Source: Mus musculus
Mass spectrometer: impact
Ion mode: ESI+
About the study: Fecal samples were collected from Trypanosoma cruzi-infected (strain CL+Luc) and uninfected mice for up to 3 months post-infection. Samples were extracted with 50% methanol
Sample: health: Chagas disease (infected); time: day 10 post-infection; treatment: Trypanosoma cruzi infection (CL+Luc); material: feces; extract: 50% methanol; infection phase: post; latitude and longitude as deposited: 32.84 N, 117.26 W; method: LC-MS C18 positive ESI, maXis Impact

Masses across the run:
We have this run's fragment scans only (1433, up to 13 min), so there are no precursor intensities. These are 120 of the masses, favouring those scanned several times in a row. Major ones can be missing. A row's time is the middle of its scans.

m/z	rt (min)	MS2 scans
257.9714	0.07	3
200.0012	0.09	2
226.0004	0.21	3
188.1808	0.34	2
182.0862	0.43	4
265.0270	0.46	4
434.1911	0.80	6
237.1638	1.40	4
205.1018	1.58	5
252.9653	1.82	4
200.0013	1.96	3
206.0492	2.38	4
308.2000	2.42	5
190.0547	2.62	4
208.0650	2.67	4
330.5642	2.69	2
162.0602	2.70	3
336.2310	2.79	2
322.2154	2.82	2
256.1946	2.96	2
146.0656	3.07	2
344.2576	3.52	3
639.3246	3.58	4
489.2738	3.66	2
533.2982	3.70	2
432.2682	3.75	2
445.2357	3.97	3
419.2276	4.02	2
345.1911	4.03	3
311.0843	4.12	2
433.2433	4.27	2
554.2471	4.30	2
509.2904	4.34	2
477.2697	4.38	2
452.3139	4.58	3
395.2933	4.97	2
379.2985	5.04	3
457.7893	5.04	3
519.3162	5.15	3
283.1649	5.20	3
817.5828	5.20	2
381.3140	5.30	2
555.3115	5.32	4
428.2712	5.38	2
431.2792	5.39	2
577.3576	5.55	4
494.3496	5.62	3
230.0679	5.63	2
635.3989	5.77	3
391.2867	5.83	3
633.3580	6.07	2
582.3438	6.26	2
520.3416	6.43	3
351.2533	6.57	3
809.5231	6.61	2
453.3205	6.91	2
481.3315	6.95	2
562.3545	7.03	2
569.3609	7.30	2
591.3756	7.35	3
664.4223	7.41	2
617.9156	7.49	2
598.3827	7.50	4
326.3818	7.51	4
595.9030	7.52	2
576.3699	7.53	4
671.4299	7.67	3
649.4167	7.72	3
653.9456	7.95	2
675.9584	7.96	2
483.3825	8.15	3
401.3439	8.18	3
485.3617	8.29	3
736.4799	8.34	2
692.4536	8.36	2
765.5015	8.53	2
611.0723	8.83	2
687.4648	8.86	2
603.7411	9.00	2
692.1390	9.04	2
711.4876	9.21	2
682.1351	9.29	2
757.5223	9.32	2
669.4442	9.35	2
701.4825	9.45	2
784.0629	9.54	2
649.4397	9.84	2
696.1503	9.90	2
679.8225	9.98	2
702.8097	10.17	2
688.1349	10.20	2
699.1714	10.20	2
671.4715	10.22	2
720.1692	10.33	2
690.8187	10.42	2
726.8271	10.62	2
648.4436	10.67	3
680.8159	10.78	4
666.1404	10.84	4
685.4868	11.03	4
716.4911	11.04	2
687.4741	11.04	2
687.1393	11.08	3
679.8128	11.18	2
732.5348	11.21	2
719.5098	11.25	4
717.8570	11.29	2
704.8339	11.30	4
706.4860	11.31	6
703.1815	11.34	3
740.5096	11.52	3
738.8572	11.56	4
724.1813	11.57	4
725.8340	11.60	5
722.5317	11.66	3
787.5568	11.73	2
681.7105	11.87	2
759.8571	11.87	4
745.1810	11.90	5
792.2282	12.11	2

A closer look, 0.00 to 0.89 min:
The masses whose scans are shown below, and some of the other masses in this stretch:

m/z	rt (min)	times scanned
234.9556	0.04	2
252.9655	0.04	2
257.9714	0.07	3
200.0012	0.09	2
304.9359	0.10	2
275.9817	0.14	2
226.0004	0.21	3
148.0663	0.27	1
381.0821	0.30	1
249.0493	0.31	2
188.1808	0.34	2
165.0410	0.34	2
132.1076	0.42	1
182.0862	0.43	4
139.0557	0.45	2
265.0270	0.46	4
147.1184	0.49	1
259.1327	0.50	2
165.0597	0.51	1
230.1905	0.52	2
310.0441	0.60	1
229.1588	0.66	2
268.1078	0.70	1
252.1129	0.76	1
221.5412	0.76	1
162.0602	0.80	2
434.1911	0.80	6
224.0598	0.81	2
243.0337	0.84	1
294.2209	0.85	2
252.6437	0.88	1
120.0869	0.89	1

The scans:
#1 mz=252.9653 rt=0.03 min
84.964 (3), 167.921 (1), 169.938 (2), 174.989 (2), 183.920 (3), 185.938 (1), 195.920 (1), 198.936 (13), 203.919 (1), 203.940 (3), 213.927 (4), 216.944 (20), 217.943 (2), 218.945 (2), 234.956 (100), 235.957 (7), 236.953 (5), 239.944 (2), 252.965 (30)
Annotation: Reads as inorganic or metal-containing ion.

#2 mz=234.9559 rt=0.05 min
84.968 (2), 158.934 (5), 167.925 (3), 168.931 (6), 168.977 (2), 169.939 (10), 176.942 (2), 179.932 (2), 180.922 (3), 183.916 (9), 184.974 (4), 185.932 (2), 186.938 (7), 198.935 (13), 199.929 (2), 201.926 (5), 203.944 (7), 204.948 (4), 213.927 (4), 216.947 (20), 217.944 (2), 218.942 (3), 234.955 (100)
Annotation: Reads as inorganic or metal-containing ion.

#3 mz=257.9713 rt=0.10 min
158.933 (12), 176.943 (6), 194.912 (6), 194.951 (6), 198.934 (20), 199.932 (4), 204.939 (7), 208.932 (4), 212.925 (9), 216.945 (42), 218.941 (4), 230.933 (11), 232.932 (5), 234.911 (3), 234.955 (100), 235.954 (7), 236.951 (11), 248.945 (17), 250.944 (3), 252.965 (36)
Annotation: Reads as inorganic or metal-containing ion.

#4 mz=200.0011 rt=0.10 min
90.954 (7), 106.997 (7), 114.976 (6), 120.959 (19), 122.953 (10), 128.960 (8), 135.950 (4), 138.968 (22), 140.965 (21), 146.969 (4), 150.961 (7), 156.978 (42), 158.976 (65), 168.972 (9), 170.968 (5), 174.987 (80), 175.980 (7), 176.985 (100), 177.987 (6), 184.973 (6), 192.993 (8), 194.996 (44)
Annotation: Reads as inorganic or metal-containing ion.

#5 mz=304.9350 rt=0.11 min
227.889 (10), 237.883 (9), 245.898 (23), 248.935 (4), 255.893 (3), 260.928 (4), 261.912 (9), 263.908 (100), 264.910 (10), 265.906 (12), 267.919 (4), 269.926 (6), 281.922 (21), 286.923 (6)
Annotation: Reads as inorganic or metal-containing ion.

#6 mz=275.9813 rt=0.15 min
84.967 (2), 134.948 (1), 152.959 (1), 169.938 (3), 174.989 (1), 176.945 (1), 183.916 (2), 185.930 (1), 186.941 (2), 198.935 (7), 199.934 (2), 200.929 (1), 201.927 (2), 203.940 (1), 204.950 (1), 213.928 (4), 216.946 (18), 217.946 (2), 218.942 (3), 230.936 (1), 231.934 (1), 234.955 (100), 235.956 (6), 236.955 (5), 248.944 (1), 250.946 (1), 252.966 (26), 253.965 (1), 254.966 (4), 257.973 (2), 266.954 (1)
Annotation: Reads as inorganic or metal-containing ion.

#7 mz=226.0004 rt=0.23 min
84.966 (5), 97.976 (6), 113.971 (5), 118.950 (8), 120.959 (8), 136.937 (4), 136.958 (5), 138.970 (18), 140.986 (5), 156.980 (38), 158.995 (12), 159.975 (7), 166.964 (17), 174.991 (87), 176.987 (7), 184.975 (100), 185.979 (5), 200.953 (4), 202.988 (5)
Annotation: Reads as inorganic or metal-containing ion.

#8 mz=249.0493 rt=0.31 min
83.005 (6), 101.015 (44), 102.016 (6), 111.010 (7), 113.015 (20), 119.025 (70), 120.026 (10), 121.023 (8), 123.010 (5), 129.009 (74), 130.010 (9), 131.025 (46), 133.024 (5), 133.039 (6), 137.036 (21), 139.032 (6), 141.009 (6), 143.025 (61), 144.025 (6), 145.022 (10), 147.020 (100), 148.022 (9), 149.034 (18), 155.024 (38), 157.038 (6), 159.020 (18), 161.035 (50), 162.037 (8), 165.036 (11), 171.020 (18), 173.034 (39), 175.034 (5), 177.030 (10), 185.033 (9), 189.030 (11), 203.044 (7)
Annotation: Probably not a sample metabolite as such: calcium adduct ion, CaC11H14N2Cl+.

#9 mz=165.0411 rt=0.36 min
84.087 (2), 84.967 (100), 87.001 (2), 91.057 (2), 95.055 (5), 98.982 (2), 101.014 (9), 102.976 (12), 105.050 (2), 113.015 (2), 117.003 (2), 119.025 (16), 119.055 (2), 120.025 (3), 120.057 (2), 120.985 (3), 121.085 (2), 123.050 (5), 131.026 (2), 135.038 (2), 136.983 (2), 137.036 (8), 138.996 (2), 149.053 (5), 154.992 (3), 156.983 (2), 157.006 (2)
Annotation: Tentative composition C5H9O6+. This ion alone may not settle the call. Some main peaks are unassigned, so the spectrum may be mixed.

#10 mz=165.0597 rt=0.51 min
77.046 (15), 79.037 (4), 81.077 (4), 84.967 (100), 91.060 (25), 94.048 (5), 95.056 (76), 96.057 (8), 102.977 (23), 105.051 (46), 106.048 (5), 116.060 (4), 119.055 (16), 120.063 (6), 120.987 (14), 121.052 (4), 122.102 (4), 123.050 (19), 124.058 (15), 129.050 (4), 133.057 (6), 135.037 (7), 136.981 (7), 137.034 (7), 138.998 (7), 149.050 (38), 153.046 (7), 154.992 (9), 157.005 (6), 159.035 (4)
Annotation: Reads as inorganic or metal-containing ion. A better scan would help confirm this.

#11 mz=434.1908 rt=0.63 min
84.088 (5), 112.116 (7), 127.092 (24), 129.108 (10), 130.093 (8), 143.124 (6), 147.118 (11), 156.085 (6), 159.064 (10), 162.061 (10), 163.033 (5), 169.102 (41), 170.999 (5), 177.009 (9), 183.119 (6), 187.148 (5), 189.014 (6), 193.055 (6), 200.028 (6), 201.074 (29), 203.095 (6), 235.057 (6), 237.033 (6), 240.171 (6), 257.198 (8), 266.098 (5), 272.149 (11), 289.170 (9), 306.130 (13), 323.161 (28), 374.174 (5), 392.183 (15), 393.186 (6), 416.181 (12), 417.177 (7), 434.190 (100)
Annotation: C17H32N5O4S2+; most likely C17H31N5O4S2 as [M+H]+. No structure assigned. A better scan would help confirm this.
Assigned peaks:
- 434.190: precursor
- 416.181: C17H30N5O3S2+ loss of H2O
- 392.183: C15H30N5O3S2+ loss of C2H2O
- 323.161: C12H27N4O2S2+
- 257.198: C12H25N4O2+
- 240.171: C12H22N3O2+
- 237.033: C10H9N2O3S+
- 201.074: C13H13S+
- 187.148: C14H19+
- 183.119: C14H15+
- 170.999: C4H3N4O2S+
- 169.102: C13H13+
- 163.033: C8H7N2S+
- 162.061: C6H12NO2S+
- 156.085: C8H14NS+
- 147.118: C11H15+

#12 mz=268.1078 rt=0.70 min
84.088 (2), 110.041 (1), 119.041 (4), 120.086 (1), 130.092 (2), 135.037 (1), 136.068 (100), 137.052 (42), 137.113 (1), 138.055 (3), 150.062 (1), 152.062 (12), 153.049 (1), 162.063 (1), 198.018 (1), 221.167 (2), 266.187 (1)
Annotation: Tentative composition C10H14N5O4+. A better scan would help confirm this. Some main peaks are unassigned, so the spectrum may be mixed.

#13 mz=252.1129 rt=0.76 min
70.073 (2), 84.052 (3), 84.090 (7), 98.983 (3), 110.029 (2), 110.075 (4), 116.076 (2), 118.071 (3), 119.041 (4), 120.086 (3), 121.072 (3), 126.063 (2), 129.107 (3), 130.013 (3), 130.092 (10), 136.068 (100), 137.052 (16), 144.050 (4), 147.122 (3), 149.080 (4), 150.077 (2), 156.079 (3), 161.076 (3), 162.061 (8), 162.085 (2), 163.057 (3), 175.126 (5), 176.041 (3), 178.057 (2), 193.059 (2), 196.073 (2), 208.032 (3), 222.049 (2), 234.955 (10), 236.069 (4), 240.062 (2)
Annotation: Tentative composition C10H14N5O3+. A better scan would help confirm this. Some main peaks are unassigned, so the spectrum may be mixed.

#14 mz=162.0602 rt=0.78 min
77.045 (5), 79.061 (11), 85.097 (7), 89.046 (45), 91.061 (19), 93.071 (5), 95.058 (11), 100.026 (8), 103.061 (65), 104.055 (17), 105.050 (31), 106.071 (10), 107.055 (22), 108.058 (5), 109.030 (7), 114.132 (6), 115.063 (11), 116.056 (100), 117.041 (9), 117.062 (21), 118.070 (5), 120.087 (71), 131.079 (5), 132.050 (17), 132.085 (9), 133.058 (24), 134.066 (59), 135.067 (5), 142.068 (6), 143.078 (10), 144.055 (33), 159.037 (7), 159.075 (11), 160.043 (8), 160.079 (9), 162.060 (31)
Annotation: Tentative composition C6H12NO2S+. A better scan would help confirm this.

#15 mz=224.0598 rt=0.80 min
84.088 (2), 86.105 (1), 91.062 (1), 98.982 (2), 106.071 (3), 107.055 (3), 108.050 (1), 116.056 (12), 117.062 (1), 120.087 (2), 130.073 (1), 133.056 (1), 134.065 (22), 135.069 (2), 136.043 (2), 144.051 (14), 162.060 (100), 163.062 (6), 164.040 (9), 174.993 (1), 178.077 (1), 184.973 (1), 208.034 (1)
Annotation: Tentative composition C7H14NO5S+. This ion alone may not settle the call.
Assigned peaks:
- 164.040: C5H10NO3S+ loss of C2H4O2
- 162.060: C6H12NO2S+ loss of CH2O3
- 134.065: C5H12NOS+ loss of C2H2O4

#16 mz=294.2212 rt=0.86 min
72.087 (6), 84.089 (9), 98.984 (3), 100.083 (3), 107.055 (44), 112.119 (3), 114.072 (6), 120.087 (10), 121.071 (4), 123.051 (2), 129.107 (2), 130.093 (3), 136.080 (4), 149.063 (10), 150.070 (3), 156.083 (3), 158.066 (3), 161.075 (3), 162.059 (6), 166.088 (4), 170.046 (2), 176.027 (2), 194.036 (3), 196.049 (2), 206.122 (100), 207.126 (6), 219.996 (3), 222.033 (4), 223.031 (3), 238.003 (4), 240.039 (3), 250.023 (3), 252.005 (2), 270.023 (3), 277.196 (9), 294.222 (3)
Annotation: Tentative composition C16H28N3O2+. A better scan would help confirm this. Some main peaks are unassigned, so the spectrum may be mixed.

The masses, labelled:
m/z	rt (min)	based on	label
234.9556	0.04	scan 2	probably an inorganic or metal-containing ion
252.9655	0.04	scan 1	probably an inorganic or metal-containing ion
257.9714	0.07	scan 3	probably an inorganic or metal-containing ion
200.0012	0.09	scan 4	probably an inorganic or metal-containing ion
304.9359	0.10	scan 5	probably an inorganic or metal-containing ion
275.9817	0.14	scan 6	probably an inorganic or metal-containing ion
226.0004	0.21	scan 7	probably an inorganic or metal-containing ion
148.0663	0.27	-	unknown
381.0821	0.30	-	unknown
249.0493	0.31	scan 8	probably a calcium adduct ion
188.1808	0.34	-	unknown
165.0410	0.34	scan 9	tentatively C5H9O6+ (the spectrum may be mixed)
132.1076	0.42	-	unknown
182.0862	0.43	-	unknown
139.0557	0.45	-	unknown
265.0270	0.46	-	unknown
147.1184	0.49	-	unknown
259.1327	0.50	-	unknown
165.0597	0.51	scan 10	probably an inorganic or metal-containing ion
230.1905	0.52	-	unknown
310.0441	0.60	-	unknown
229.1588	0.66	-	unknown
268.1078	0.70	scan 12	tentatively C10H14N5O4+ (the spectrum may be mixed)
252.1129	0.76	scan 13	tentatively C10H14N5O3+ (the spectrum may be mixed)
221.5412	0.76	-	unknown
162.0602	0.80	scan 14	tentatively C6H12NO2S+
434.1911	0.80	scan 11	probably C17H31N5O4S2 [M+H]+
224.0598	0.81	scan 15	tentatively C7H14NO5S+
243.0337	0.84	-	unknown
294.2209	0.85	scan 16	tentatively C16H28N3O2+ (the spectrum may be mixed)
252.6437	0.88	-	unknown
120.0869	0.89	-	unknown